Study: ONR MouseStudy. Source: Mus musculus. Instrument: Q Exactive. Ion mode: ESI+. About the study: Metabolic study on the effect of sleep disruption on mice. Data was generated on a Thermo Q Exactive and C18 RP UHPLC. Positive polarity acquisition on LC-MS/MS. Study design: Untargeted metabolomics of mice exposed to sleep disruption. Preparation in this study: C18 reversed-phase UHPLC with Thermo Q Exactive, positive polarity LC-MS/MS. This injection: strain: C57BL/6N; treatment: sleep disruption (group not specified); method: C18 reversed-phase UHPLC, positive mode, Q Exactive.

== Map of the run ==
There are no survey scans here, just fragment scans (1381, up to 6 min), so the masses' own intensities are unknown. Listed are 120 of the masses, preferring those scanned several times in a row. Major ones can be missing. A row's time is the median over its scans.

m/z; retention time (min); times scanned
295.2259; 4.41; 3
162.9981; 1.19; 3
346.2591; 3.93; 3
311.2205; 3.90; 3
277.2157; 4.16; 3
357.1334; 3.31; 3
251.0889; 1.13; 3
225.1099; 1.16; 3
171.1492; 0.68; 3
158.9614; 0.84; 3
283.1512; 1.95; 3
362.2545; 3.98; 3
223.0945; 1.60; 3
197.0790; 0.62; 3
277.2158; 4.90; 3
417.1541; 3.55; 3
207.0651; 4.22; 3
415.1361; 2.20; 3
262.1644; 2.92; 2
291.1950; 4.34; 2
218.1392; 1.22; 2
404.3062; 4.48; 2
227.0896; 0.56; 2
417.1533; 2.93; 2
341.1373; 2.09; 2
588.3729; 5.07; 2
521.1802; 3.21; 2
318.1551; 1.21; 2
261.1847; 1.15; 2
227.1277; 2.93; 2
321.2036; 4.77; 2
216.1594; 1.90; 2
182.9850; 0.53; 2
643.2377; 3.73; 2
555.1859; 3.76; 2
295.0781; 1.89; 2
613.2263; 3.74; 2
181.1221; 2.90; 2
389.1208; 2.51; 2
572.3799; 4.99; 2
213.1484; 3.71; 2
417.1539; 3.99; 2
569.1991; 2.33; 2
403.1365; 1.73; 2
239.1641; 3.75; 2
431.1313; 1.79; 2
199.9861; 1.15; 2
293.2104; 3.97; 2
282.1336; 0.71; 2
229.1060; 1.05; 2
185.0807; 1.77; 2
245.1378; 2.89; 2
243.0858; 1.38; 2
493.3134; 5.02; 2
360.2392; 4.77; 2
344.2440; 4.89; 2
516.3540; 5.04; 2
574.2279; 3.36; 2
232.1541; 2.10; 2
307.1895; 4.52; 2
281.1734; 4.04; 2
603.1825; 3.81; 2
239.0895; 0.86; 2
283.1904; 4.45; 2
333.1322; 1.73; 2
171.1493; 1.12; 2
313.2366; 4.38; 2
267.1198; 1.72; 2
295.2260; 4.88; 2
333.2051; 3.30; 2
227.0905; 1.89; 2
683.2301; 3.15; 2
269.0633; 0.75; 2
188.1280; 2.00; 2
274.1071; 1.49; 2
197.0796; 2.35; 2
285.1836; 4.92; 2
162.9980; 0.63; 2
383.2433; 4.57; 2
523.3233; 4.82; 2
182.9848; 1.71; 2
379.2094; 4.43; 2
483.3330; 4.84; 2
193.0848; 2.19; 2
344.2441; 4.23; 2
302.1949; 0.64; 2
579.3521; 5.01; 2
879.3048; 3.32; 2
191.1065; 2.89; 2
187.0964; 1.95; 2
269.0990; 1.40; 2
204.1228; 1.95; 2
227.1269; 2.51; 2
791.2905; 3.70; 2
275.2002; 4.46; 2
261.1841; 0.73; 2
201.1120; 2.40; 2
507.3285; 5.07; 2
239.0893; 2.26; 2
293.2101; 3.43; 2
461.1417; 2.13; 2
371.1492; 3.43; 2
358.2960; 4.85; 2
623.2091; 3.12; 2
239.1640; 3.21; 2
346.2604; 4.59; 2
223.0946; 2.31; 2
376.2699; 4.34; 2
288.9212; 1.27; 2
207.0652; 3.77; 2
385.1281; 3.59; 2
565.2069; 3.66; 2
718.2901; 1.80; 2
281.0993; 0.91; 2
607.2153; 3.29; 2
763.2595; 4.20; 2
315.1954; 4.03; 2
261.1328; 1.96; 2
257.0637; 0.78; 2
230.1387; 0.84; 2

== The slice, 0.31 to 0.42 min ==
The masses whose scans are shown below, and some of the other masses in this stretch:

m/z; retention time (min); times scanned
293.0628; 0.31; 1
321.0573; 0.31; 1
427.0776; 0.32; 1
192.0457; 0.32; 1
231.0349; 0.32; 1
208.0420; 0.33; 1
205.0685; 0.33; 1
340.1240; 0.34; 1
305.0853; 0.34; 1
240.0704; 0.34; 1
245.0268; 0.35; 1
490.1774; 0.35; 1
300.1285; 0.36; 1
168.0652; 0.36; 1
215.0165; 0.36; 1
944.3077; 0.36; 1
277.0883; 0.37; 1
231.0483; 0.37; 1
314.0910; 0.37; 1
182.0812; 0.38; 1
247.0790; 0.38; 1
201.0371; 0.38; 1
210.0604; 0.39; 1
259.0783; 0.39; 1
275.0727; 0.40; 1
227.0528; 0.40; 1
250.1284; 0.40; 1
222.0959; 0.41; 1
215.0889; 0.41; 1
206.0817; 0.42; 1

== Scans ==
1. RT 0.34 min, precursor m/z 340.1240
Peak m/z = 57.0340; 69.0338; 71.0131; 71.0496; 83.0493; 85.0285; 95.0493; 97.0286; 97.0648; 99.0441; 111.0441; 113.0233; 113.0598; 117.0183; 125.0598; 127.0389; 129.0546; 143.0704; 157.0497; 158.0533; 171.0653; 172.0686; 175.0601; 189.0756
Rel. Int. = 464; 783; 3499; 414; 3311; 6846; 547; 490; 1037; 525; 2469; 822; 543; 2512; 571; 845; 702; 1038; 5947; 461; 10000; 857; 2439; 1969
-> Likely formula C12H18O10 ([M+NH4]+, ion C12H22NO10+).
Fragment ions: 57.0340 C3H5O+ | 69.0338 C4H5O+ | 71.0131 C3H3O2+ | 71.0496 C4H7O+ | 83.0493 C5H7O+ | 85.0285 C4H5O2+ | 95.0493 C6H7O+ | 97.0286 C5H5O2+ | 97.0648 C6H9O+ | 99.0441 C5H7O2+ | 111.0441 C6H7O2+ | 113.0233 C5H5O3+ | 113.0598 C6H9O2+ | 117.0183 C4H5O4+ | 125.0598 C7H9O2+ | 127.0389 C6H7O3+ | 129.0546 C6H9O3+ | 143.0704 C7H11O3+ | 157.0497 C7H9O4+ | 171.0653 C8H11O4+ | 175.0601 C7H11O5+ | 189.0756 C8H13O5+
Candidates for C12H18O10 [M+NH4]+, with the chance of each: Lepidimoic acid, CC1OC(O)C(OC2OC(C(=O)O)=CC(O)C2O)C(O)C1O (0.17) | CC(O)C(O)C(O)C(C=O)OC1OC(C(=O)O)=CC(O)C1O (0.03) | something else (0.80)

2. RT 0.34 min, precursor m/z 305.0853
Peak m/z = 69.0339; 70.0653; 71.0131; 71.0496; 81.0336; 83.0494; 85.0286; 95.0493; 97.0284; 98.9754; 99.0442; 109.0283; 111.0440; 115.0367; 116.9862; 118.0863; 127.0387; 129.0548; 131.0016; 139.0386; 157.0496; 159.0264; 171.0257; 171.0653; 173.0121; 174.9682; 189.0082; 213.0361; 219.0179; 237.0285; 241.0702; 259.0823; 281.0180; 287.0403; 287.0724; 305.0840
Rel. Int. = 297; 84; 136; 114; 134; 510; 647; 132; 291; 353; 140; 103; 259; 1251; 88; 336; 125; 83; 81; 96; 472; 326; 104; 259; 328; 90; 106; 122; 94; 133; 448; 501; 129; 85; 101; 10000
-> Tentative composition C10H18NaO9+.
Fragment ions: 69.0339 C4H5O+ | 71.0131 C3H3O2+ | 71.0496 C4H7O+ | 81.0336 C5H5O+ | 83.0494 C5H7O+ | 85.0286 C4H5O2+ | 95.0493 C6H7O+ | 97.0284 C5H5O2+ | 99.0442 C5H7O2+ | 109.0283 C6H5O2+ | 111.0440 C6H7O2+ | 115.0367 C3H8NaO3+ | 127.0387 C6H7O3+ | 129.0548 C6H9O3+ | 139.0386 C7H7O3+ | 157.0496 C7H9O4+ | 159.0264 C4H8NaO5+ | 171.0257 C5H8NaO5+ | 171.0653 C8H11O4+ | 213.0361 C7H10NaO6+ | 287.0724 C10H16NaO8+ | 305.0840 C10H18NaO9+ (precursor)

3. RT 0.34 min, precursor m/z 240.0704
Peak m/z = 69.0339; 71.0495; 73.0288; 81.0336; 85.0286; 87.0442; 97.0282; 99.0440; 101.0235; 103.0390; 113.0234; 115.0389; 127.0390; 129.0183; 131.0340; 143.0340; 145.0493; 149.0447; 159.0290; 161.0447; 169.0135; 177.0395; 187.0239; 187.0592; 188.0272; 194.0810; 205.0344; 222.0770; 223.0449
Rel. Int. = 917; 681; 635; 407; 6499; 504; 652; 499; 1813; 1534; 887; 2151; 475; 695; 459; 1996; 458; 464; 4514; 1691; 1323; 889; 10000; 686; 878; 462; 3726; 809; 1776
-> Likely formula C7H10O8 ([M+NH4]+, ion C7H14NO8+).
Fragment ions: 69.0339 C4H5O+ | 71.0495 C4H7O+ | 73.0288 C3H5O2+ | 81.0336 C5H5O+ | 85.0286 C4H5O2+ | 87.0442 C4H7O2+ | 97.0282 C5H5O2+ | 99.0440 C5H7O2+ | 101.0235 C4H5O3+ | 103.0390 C4H7O3+ | 113.0234 C5H5O3+ | 115.0389 C5H7O3+ | 127.0390 C6H7O3+ | 129.0183 C5H5O4+ | 131.0340 C5H7O4+ | 143.0340 C6H7O4+ | 145.0493 C6H9O4+ | 149.0447 C5H9O5+ | 159.0290 C6H7O5+ | 161.0447 C6H9O5+ | 169.0135 C7H5O5+ | 177.0395 C6H9O6+ | 187.0239 C7H7O6+ | 205.0344 C7H9O7+ | 223.0449 C7H11O8+

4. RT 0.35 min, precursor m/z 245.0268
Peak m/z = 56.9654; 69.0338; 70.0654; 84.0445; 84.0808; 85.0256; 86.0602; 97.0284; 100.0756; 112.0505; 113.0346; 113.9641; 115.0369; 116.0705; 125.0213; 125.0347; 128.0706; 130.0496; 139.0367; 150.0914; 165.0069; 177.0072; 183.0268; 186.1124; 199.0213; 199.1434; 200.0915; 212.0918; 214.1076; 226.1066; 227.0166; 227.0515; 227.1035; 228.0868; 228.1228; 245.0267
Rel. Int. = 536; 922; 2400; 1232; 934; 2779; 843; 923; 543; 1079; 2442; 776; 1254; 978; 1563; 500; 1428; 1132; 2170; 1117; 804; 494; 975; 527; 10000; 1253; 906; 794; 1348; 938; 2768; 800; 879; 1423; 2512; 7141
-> Elutes with scan 3, and the two masses fit one molecule, C7H10O8, as [M+NH4]+ there and [M+Na]+ here. Going by this scan only: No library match. No formula scored well. Neutral losses: H2O to 227.0166, CH2O2 to 199.0213.

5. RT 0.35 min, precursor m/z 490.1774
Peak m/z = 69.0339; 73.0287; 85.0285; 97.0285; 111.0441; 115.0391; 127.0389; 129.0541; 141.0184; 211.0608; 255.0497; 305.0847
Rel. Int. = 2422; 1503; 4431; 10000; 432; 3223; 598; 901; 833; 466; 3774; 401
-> [M+NH4]+ of C17H28O15; a weak lead is CC1OC(OC2C(OC3C(O)OC(C(=O)O)C(O)C3O)OCC(O)C2O)C(O)C(O)C1O or something close to it. Class: Organooxygen compounds.
Fragment ions: 69.0339 C4H5O+ | 73.0287 C3H5O2+ | 85.0285 C4H5O2+ | 97.0285 C5H5O2+ | 111.0441 C6H7O2+ | 115.0391 C5H7O3+ | 127.0389 C6H7O3+ | 129.0541 C6H9O3+ | 141.0184 C6H5O4+ | 211.0608 C10H11O5+ | 255.0497 C11H11O7+
Candidates for C17H28O15 [M+NH4]+, with the chance of each: CC1OC(OC2C(OC3C(C(=O)O)OC(O)C(O)C3O)OCC(O)C2O)C(O)C(O)C1O (0.07) | CC1OC(OC2C(OC3C(O)OC(C(=O)O)C(O)C3O)OCC(O)C2O)C(O)C(O)C1O (0.07) | CC1OC(OC2C(OC3C(O)C(O)OC(C(=O)O)C3O)OCC(O)C2O)C(O)C(O)C1O (0.06) | something else (0.80)

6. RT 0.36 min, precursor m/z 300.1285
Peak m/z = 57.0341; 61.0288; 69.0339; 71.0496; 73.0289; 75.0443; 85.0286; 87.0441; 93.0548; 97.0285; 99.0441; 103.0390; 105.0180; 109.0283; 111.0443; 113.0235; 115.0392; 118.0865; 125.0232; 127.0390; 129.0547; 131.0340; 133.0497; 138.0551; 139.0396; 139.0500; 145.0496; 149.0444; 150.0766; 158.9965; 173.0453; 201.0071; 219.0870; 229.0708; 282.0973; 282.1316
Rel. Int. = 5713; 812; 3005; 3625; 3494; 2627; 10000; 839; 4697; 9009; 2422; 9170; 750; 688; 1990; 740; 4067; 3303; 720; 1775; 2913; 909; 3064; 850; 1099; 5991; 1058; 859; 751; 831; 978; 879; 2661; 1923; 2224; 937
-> Composition C10H22NO9+; not identified further.
Fragment ions: 57.0341 C3H5O+ | 61.0288 C2H5O2+ | 69.0339 C4H5O+ | 71.0496 C4H7O+ | 73.0289 C3H5O2+ | 75.0443 C3H7O2+ | 85.0286 C4H5O2+ | 87.0441 C4H7O2+ | 93.0548 C3H9O3+ | 97.0285 C5H5O2+ | 99.0441 C5H7O2+ | 103.0390 C4H7O3+ | 105.0180 C3H5O4+ | 109.0283 C6H5O2+ | 111.0443 C6H7O2+ | 113.0235 C5H5O3+ | 115.0392 C5H7O3+ | 125.0232 C6H5O3+ | 127.0390 C6H7O3+ | 129.0547 C6H9O3+ | 131.0340 C5H7O4+ | 133.0497 C5H9O4+ | 139.0396 C7H7O3+ | 145.0496 C6H9O4+ | 149.0444 C5H9O5+ | 150.0766 C5H12NO4+ | 173.0453 C7H9O5+ | 219.0870 C9H15O6+ | 229.0708 C10H13O6+

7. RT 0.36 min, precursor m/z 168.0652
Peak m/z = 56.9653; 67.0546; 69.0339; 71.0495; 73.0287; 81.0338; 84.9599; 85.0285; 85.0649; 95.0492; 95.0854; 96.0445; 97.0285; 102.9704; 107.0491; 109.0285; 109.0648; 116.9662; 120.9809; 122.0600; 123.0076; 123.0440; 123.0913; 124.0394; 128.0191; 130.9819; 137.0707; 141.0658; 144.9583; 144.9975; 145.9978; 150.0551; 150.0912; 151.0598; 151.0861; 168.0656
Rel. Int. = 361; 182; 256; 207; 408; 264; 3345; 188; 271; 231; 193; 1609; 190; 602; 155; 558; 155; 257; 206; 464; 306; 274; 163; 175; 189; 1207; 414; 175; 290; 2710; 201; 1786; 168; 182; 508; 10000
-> Composition C8H10NO3+; not identified further. A better scan would help confirm this.

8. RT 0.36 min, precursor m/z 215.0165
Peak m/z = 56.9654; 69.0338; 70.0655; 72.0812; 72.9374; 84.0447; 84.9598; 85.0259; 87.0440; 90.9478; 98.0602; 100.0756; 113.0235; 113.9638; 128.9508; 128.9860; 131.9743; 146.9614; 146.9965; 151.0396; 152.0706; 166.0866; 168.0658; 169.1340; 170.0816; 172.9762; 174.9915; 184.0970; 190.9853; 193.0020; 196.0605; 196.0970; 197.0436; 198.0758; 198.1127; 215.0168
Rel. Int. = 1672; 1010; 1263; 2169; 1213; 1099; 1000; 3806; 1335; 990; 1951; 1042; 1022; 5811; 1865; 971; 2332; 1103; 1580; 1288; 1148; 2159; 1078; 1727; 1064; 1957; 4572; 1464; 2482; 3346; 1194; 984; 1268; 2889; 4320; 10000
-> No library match. No formula scored well. Small ions: 113.0235 C5H5O3+, 87.0440 C4H7O2+.

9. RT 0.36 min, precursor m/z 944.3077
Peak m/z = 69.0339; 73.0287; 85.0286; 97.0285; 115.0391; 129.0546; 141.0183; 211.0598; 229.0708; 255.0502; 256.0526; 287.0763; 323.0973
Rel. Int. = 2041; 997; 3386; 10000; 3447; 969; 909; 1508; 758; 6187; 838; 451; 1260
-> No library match. No formula scored well. Small ions: 115.0391 C5H7O3+, 85.0286 C4H5O2+, 73.0287 C3H5O2+, 69.0339 C4H5O+.

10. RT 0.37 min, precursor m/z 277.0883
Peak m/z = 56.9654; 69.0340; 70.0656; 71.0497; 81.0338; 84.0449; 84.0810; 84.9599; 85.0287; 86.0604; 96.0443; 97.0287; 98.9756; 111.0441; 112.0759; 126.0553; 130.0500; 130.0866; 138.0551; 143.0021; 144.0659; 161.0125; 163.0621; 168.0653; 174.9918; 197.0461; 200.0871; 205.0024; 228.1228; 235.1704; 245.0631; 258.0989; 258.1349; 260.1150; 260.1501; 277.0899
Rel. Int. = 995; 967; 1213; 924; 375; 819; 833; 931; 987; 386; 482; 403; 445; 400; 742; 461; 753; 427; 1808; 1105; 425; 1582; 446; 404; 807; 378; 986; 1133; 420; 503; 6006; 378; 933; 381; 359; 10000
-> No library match. No formula scored well. Neutral losses: CH4O to 245.0631. Small ions: 85.0287 C4H5O2+, 71.0497 C4H7O+, 70.0656 C4H8N+, 69.0340 C4H5O+.

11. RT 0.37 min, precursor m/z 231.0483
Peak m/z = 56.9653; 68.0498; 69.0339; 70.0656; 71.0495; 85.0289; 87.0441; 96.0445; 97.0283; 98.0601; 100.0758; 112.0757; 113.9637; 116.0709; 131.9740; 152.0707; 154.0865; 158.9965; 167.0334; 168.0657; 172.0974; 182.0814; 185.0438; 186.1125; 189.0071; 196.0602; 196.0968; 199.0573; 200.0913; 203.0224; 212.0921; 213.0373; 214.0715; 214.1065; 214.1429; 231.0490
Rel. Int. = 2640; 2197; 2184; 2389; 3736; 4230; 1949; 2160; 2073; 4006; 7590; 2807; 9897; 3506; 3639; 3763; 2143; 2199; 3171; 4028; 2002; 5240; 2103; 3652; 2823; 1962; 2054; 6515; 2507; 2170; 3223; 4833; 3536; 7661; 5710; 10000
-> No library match. No formula scored well. Neutral losses: H2O to 213.0373, CH2O2 to 185.0438, CH2O2 + H2O to 167.0334. Small ions: 87.0441 C4H7O2+, 85.0289 C4H5O2+, 68.0498 C4H6N+.

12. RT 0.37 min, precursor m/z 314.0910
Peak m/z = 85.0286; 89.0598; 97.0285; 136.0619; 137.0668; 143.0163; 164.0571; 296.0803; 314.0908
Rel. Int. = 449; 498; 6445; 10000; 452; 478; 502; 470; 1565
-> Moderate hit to 5'-Deoxy-5'-(methylsulfinyl)adenosine, CS(=O)CC1OC(n2cnc3c(N)ncnc32)C(O)C1O; C11H15N5O4S as [M+H]+. The formula is firmer than the structure. Class: 5'-deoxyribonucleosides.
Fragment ions: 97.0285 C5H5O2+ | 136.0619 C5H6N5+ | 143.0163 C6H7O2S+ | 164.0571 C6H6N5O+ | 314.0908 C11H16N5O4S+ (precursor)

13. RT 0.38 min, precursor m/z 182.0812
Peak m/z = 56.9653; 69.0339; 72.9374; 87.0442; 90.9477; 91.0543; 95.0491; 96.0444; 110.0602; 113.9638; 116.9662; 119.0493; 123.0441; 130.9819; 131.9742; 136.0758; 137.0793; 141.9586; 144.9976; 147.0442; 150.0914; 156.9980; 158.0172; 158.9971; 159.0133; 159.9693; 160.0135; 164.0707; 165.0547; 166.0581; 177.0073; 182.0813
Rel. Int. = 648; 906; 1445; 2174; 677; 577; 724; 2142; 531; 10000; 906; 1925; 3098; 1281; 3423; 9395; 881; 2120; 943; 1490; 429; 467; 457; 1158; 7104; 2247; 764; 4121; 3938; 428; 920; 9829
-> Composition C9H12NO3+; not identified further.

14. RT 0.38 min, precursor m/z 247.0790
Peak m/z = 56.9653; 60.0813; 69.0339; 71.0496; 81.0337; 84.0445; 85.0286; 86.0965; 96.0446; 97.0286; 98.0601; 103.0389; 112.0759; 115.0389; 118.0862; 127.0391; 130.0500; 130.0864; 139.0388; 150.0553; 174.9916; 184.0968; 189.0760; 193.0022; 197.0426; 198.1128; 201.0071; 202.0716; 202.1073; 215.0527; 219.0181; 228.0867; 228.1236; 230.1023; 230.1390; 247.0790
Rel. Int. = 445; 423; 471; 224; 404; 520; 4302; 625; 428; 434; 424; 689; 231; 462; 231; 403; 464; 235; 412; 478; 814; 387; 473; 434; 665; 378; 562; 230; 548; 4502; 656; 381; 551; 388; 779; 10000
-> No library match. No formula scored well. Neutral losses: CH4O to 215.0527. Small ions: 130.0500 C5H8NO3+, 103.0389 C4H7O3+, 85.0286 C4H5O2+, 84.0445 C4H6NO+, 69.0339 C4H5O+, 60.0813 C3H10N+.

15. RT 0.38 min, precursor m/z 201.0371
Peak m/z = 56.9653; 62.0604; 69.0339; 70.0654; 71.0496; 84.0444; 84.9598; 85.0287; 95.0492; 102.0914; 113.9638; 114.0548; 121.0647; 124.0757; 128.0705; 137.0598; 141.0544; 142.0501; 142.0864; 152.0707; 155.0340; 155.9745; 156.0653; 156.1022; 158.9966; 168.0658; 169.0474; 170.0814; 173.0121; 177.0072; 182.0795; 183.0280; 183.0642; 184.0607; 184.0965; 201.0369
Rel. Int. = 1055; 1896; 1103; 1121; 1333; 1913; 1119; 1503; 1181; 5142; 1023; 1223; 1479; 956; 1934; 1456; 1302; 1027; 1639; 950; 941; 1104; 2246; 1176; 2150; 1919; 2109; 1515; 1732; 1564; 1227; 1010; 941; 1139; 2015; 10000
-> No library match. No formula scored well. Small ions: 85.0287 C4H5O2+, 71.0496 C4H7O+, 69.0339 C4H5O+.

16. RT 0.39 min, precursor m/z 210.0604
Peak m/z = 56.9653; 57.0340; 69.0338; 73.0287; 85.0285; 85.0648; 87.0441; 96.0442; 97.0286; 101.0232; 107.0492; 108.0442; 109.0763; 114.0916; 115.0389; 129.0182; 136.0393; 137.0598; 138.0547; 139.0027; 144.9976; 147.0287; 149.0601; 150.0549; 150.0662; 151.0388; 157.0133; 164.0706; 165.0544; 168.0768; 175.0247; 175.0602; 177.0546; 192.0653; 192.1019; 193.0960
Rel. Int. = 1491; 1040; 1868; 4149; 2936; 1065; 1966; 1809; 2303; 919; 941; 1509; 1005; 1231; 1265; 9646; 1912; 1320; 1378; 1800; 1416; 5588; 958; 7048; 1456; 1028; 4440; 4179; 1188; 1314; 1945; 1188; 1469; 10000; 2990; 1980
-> Likely formula C6H8O7 ([M+NH4]+, ion C6H12NO7+).

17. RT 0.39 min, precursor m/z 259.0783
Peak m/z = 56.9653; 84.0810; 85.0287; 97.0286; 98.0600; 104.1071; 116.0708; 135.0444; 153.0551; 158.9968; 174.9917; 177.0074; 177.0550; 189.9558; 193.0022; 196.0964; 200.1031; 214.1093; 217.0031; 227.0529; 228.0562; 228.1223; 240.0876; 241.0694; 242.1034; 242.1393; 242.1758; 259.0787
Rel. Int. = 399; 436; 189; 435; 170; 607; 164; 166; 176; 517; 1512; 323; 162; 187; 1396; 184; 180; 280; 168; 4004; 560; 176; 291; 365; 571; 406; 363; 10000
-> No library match. No formula scored well. Neutral losses: CH4O to 227.0529.

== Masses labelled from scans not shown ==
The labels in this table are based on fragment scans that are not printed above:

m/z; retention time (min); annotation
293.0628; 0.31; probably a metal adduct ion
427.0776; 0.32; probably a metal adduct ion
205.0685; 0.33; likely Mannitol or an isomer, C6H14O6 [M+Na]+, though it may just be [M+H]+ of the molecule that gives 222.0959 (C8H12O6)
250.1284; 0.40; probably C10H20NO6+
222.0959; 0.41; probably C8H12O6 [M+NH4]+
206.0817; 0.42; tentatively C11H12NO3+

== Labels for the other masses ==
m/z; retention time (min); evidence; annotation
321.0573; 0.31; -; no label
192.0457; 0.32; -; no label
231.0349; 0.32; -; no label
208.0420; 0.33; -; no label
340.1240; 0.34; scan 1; probably C12H18O10 [M+NH4]+
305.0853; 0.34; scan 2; tentatively C10H18NaO9+
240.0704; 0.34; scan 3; probably C7H10O8 [M+NH4]+
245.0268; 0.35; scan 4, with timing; probably [M+Na]+ of the molecule that gives 240.0704 (C7H10O8)
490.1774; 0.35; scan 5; tentatively CC1OC(OC2C(OC3C(O)OC(C(=O)O)C(O)C3O)OCC(O)C2O)C(O)C(O)C1O or an isomer, C17H28O15 [M+NH4]+
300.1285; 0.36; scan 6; C10H22NO9+
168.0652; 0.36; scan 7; probably C8H10NO3+
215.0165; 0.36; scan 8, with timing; probably [M+Na]+ of the molecule that gives 210.0604 (C6H8O7)
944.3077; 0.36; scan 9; no label
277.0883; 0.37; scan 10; no label
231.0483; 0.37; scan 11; no label
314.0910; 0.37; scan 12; tentatively 5'-Deoxy-5'-(methylsulfinyl)adenosine or an isomer, C11H15N5O4S [M+H]+
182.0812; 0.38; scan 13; probably C9H12NO3+
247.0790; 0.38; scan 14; no label
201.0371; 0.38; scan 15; no label
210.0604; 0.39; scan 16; probably C6H8O7 [M+NH4]+
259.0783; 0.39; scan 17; no label
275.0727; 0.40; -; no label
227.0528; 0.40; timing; probably [M+Na]+ of the molecule that gives 222.0959 (C8H12O6)
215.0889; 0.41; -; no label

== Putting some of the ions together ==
- At 0.34 min, 2 masses probably come from one molecule, C7H10O8: 240.0704 [M+NH4]+ and 245.0268 [M+Na]+.
- At 0.39 min, 2 masses probably come from one molecule, C6H8O7: 210.0604 [M+NH4]+ and 215.0165 [M+Na]+.
- At 0.41 min, 2 masses probably come from one molecule, C8H12O6: 222.0959 [M+NH4]+ and 227.0528 [M+Na]+.